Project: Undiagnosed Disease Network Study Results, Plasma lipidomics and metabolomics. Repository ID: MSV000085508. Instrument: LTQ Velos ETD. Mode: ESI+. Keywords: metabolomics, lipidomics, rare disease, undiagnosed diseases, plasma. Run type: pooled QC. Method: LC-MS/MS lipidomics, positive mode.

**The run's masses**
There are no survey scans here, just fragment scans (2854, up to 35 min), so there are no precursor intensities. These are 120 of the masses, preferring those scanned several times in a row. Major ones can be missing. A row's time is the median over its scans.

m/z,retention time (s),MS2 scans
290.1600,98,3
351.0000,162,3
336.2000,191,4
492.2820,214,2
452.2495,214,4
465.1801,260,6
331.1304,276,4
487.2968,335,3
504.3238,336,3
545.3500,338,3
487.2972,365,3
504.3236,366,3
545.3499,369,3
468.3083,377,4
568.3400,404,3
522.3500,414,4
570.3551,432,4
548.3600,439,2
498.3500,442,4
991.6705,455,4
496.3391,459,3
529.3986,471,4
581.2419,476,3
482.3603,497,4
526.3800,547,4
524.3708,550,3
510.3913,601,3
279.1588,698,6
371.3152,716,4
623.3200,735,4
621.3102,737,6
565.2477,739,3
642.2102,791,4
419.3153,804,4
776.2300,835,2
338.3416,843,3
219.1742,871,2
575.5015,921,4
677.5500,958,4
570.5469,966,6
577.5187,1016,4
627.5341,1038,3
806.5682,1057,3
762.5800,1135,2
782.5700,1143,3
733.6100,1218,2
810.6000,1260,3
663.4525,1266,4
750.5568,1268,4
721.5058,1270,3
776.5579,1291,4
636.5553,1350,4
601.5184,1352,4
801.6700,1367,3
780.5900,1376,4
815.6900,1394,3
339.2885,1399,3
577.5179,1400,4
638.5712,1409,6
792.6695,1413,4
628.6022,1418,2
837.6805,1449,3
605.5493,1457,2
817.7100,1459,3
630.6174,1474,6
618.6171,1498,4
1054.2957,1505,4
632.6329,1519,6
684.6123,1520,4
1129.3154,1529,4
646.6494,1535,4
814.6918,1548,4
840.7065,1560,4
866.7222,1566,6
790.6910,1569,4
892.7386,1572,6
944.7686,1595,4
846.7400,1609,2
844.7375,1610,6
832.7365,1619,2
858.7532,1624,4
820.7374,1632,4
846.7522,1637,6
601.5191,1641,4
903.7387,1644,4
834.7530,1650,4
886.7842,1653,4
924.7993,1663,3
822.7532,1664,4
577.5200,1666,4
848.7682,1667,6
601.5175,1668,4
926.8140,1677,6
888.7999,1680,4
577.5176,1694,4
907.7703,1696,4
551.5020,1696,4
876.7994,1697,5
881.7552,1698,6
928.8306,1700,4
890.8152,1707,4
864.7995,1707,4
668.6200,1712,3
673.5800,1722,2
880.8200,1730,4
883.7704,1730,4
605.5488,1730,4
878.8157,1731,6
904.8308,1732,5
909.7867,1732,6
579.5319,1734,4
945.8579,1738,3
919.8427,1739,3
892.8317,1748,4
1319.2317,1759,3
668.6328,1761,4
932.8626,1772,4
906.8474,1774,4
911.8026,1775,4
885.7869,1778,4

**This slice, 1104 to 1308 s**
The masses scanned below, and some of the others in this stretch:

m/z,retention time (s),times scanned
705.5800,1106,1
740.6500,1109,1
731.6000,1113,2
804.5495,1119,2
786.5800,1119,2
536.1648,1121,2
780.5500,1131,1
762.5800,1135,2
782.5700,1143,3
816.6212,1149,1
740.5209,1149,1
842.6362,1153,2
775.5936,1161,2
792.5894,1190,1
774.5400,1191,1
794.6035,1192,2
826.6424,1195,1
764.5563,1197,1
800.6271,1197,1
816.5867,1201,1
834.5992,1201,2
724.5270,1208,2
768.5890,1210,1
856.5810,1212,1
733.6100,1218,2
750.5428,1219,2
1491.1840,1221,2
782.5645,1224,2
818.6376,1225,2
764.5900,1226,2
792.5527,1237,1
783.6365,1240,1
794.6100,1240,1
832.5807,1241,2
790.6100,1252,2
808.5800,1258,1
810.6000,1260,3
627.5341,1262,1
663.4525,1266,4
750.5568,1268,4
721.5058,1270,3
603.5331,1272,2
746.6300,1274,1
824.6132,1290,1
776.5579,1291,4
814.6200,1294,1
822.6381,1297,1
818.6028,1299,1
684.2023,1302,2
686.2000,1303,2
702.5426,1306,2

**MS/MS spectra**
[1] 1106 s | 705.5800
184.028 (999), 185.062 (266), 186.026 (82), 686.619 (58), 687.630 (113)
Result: Tentative composition C40H82O7P+. This scan alone may not settle the call.
Annotated peaks: 184.028 C8H9O3P+•

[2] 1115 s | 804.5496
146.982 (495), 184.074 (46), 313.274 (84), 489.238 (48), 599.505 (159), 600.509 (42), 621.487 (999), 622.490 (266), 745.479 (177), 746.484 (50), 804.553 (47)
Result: Likely formula C44H80NO8P ([M+Na]+, ion C44H80NNaO8P+). Class: Glycerophospholipids.
Annotated peaks: 146.982 C2H5NaO4P+; 313.274 C19H37O3+; 489.238 C25H39NaO6P+; 599.505 C39H67O4+; 745.479 C41H71NaO8P+; 804.553 C44H80NNaO8P+ precursor

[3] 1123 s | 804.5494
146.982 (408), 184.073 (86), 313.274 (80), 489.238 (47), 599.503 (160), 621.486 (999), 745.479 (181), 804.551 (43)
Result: Likely formula C44H80NO8P ([M+Na]+, ion C44H80NNaO8P+).
Annotated peaks: 146.982 C2H5NaO4P+; 313.274 C19H37O3+; 489.238 C25H39NaO6P+; 599.503 C39H67O4+; 745.479 C41H71NaO8P+; 804.551 C44H80NNaO8P+ precursor

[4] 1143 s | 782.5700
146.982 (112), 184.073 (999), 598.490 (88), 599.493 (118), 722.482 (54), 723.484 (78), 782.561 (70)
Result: The ion is C42H82NNaO8P+. Class: Glycerophospholipids.
Annotated peaks: 146.982 C2H5NaO4P+; 782.561 C42H82NNaO8P+ precursor

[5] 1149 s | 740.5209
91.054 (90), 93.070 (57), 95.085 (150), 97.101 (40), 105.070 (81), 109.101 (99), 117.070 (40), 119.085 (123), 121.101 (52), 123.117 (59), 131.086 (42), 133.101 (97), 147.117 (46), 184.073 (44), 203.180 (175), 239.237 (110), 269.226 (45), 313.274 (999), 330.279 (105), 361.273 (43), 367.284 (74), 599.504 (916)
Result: [M+H]+ of PE 36:4, C41H74NO8P (rule-based lipid annotation). Only the total of carbons and double bonds is known.
Annotated peaks: 91.054 C7H7+; 93.070 C7H9+; 95.085 C7H11+; 97.101 C7H13+; 105.070 C8H9+; 109.101 C8H13+; 117.070 C9H9+; 119.085 C9H11+; 121.101 C9H13+; 123.117 C9H15+; 131.086 C10H11+; 133.101 C10H13+; 147.117 C11H15+; 203.180 C15H23+; 239.237 C16H31O+; 269.226 C20H29+; 313.274 C19H37O3+; 330.279 C22H36NO+; 361.273 C23H37O3+; 367.284 C22H39O4+; 599.504 C39H67O4+

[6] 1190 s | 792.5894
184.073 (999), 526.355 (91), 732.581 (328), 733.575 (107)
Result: ether phosphatidylcholine; PC O-38:6; C46H82NO7P; [M+H]+.
Annotated peaks: 184.073 C5H15NO4P+; 732.581 C45H81O5P+•; 733.575 C44H80NO5P+•

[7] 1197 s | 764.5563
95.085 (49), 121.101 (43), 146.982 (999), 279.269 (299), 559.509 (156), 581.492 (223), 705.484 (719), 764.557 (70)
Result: Likely formula C42H80NO7P ([M+Na]+, ion C42H80NNaO7P+).
Annotated peaks: 95.085 C7H11+; 121.101 C9H13+; 146.982 C2H5NaO4P+; 279.269 C19H35O+; 559.509 C37H67O3+; 705.484 C39H71NaO7P+; 764.557 C42H80NNaO7P+ precursor

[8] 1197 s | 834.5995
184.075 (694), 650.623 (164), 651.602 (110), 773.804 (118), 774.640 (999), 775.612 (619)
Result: phosphatidylcholine; PC 40:6; C48H84NO8P; [M+H]+. Sum composition; the individual chains are not resolved.
Annotated peaks: 650.623 C45H80NO+

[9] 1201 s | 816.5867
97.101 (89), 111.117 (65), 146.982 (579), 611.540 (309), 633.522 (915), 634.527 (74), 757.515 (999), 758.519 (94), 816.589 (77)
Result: Likely formula C46H84NO7P ([M+Na]+, ion C46H84NNaO7P+).
Annotated peaks: 97.101 C7H13+; 111.117 C8H15+; 146.982 C2H5NaO4P+; 611.540 C41H71O3+; 757.515 C43H75NaO7P+; 816.589 C46H84NNaO7P+ precursor

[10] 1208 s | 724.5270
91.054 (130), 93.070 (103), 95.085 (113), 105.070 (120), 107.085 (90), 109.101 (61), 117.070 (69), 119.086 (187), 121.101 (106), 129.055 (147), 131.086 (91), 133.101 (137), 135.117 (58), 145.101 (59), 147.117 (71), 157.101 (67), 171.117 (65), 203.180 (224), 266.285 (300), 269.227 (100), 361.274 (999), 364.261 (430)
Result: The ion is C41H75NO7P+.
Annotated peaks: 91.054 C7H7+; 93.070 C7H9+; 95.085 C7H11+; 105.070 C8H9+; 107.085 C8H11+; 109.101 C8H13+; 117.070 C9H9+; 119.086 C9H11+; 121.101 C9H13+; 129.055 C6H9O3+; 131.086 C10H11+; 133.101 C10H13+; 135.117 C10H15+; 145.101 C11H13+; 147.117 C11H15+; 157.101 C12H13+; 171.117 C13H15+; 203.180 C15H23+; 266.285 C18H36N+; 269.227 C20H29+; 361.274 C23H37O3+; 364.261 C18H39NO4P+

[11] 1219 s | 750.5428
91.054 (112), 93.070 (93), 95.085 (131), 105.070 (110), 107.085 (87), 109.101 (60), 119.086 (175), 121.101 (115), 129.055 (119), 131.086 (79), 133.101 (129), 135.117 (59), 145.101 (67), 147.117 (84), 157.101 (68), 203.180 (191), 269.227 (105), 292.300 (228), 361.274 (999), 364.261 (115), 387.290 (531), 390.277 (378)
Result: The ion is C43H77NO7P+. Class: Glycerophospholipids.
Annotated peaks: 91.054 C7H7+; 93.070 C7H9+; 95.085 C7H11+; 105.070 C8H9+; 107.085 C8H11+; 109.101 C8H13+; 119.086 C9H11+; 121.101 C9H13+; 129.055 C6H9O3+; 131.086 C10H11+; 133.101 C10H13+; 135.117 C10H15+; 145.101 C11H13+; 147.117 C11H15+; 157.101 C12H13+; 203.180 C15H23+; 269.227 C20H29+; 292.300 C20H38N+; 361.274 C23H37O3+; 364.261 C18H39NO4P+; 387.290 C25H39O3+; 390.277 C20H41NO4P+

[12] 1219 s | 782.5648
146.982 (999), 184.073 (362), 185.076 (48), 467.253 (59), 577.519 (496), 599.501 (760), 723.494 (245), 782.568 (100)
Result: Lipid PC 34:1 (C42H82NO8P, [M+Na]+); chains and positions are not fixed.
Annotated peaks: 146.982 C2H5NaO4P+; 467.253 C23H41NaO6P+; 723.494 C39H73NaO8P+; 782.568 C42H82NNaO8P+ precursor

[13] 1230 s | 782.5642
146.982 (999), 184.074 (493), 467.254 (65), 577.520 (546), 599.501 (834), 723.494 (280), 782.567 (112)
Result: Lipid PC 34:1 (C42H82NO8P, [M+Na]+); chains and positions are not fixed.
Annotated peaks: 146.982 C2H5NaO4P+; 467.254 C23H41NaO6P+; 577.520 C37H69O4+; 723.494 C39H73NaO8P+; 782.567 C42H82NNaO8P+ precursor

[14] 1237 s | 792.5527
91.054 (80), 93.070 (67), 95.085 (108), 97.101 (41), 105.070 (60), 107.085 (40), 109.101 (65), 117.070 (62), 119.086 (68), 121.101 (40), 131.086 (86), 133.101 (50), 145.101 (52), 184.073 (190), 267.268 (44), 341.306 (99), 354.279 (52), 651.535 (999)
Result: The ion is C45H79NO8P+. Class: Glycerophospholipids.
Annotated peaks: 91.054 C7H7+; 93.070 C7H9+; 95.085 C7H11+; 97.101 C7H13+; 105.070 C8H9+; 107.085 C8H11+; 109.101 C8H13+; 117.070 C9H9+; 119.086 C9H11+; 121.101 C9H13+; 131.086 C10H11+; 133.101 C10H13+; 145.101 C11H13+; 184.073 C5H15NO4P+; 267.268 C18H35O+; 341.306 C21H41O3+; 354.279 C24H36NO+; 651.535 C43H71O4+

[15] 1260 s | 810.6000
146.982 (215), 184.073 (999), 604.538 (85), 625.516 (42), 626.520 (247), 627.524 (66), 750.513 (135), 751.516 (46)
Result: Likely formula C46H84NO8P ([M+H]+, ion C46H85NO8P+).
Annotated peaks: 184.073 C5H15NO4P+; 625.516 C34H74O7P+

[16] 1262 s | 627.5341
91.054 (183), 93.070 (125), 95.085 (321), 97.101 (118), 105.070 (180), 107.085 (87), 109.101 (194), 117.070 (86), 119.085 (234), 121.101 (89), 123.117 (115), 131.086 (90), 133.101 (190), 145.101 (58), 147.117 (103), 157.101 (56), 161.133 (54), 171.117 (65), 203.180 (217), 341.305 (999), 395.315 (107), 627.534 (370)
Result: The ion is C41H71O4+. Class: Glycerolipids.
Annotated peaks: 91.054 C7H7+; 93.070 C7H9+; 95.085 C7H11+; 97.101 C7H13+; 105.070 C8H9+; 107.085 C8H11+; 109.101 C8H13+; 117.070 C9H9+; 119.085 C9H11+; 121.101 C9H13+; 123.117 C9H15+; 131.086 C10H11+; 133.101 C10H13+; 145.101 C11H13+; 147.117 C11H15+; 157.101 C12H13+; 161.133 C12H17+; 171.117 C13H15+; 203.180 C15H23+; 341.305 C21H41O3+; 395.315 C24H43O4+; 627.534 C41H71O4+ precursor

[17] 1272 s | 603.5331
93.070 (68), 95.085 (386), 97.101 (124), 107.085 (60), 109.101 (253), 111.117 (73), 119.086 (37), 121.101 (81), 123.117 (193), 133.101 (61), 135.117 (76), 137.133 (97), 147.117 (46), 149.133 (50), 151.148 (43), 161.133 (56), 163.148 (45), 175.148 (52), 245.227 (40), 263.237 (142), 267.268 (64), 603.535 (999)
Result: Likely formula C39H72O5 ([M+H-H2O]+, ion C39H71O4+).
Annotated peaks: 93.070 C7H9+; 95.085 C7H11+; 97.101 C7H13+; 107.085 C8H11+; 109.101 C8H13+; 111.117 C8H15+; 119.086 C9H11+; 121.101 C9H13+; 123.117 C9H15+; 133.101 C10H13+; 135.117 C10H15+; 137.133 C10H17+; 147.117 C11H15+; 149.133 C11H17+; 151.148 C11H19+; 161.133 C12H17+; 163.148 C12H19+; 175.148 C13H19+; 245.227 C18H29+; 263.237 C18H31O+; 267.268 C18H35O+; 603.535 C39H71O4+ precursor

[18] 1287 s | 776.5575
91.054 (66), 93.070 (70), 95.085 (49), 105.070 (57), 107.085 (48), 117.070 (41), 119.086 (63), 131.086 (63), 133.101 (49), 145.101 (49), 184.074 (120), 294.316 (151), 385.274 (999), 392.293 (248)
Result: The ion is C45H79NO7P+.
Annotated peaks: 91.054 C7H7+; 93.070 C7H9+; 95.085 C7H11+; 105.070 C8H9+; 107.085 C8H11+; 117.070 C9H9+; 119.086 C9H11+; 131.086 C10H11+; 133.101 C10H13+; 145.101 C11H13+; 184.074 C5H15NO4P+; 294.316 C20H40N+; 385.274 C25H37O3+; 392.293 C20H43NO4P+

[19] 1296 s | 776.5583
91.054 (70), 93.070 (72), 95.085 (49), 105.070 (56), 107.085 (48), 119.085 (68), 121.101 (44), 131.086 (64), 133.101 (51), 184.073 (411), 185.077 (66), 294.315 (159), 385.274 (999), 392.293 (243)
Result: The ion is C45H79NO7P+.
Annotated peaks: 91.054 C7H7+; 93.070 C7H9+; 95.085 C7H11+; 105.070 C8H9+; 107.085 C8H11+; 119.085 C9H11+; 121.101 C9H13+; 131.086 C10H11+; 133.101 C10H13+; 184.073 C5H15NO4P+; 294.315 C20H40N+; 385.274 C25H37O3+; 392.293 C20H43NO4P+

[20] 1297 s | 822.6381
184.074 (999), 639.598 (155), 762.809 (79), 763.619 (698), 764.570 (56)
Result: Level 3: PC O-40:5 | C48H88NO7P | [M+H]+. Sum composition; the individual chains are not resolved.
Annotated peaks: 184.074 C5H15NO4P+

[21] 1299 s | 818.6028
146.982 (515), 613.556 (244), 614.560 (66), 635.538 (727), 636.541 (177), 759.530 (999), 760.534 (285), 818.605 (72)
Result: Likely formula C46H86NO7P ([M+Na]+, ion C46H86NNaO7P+).
Annotated peaks: 146.982 C2H5NaO4P+; 613.556 C41H73O3+; 759.530 C43H77NaO7P+; 818.605 C46H86NNaO7P+ precursor

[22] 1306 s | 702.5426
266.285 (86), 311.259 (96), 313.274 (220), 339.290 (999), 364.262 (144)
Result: Likely formula C39H76NO7P ([M+H]+, ion C39H77NO7P+).
Annotated peaks: 266.285 C18H36N+; 311.259 C19H35O3+; 313.274 C19H37O3+; 339.290 C21H39O3+; 364.262 C18H39NO4P+

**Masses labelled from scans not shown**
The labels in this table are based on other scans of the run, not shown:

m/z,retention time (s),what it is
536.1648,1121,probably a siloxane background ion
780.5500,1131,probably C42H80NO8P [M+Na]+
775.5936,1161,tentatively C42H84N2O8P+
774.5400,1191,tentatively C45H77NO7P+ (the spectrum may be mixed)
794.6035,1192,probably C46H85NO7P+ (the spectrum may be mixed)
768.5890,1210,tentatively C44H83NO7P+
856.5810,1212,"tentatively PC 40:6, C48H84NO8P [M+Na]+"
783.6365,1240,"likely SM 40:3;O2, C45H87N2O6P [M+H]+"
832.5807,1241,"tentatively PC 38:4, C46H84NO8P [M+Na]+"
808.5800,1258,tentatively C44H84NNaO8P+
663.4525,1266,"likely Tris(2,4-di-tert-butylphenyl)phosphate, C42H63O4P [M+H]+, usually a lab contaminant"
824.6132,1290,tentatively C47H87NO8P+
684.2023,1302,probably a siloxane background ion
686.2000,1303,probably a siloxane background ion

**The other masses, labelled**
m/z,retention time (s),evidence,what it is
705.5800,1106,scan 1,tentatively C40H82O7P+
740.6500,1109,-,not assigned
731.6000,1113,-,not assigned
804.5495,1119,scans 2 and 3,probably C44H80NO8P [M+Na]+
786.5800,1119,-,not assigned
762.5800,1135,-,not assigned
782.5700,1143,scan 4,C42H82NNaO8P+
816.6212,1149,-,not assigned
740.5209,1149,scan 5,"PE 36:4, C41H74NO8P [M+H]+"
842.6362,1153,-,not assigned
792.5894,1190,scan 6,"PC O-38:6, C46H82NO7P [M+H]+"
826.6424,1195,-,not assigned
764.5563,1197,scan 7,probably C42H80NO7P [M+Na]+
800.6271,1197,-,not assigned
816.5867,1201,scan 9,probably C46H84NO7P [M+Na]+
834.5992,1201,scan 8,"PC 40:6, C48H84NO8P [M+H]+"
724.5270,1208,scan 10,C41H75NO7P+
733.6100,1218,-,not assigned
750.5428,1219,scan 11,C43H77NO7P+
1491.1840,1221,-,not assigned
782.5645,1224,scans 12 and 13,"PC 34:1, C42H82NO8P [M+Na]+"
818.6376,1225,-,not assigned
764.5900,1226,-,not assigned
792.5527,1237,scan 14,C45H79NO8P+
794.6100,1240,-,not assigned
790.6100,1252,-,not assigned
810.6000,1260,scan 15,probably C46H84NO8P [M+H]+
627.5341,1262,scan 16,C41H71O4+
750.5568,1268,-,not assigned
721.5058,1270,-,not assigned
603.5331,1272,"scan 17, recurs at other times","probably C39H72O5 [M+H-H2O]+ (perhaps background, or a peak's tail)"
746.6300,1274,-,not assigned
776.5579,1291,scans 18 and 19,C45H79NO7P+
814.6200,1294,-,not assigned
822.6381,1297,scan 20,"PC O-40:5, C48H88NO7P [M+H]+"
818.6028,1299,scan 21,probably C46H86NO7P [M+Na]+
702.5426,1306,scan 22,probably C39H76NO7P [M+H]+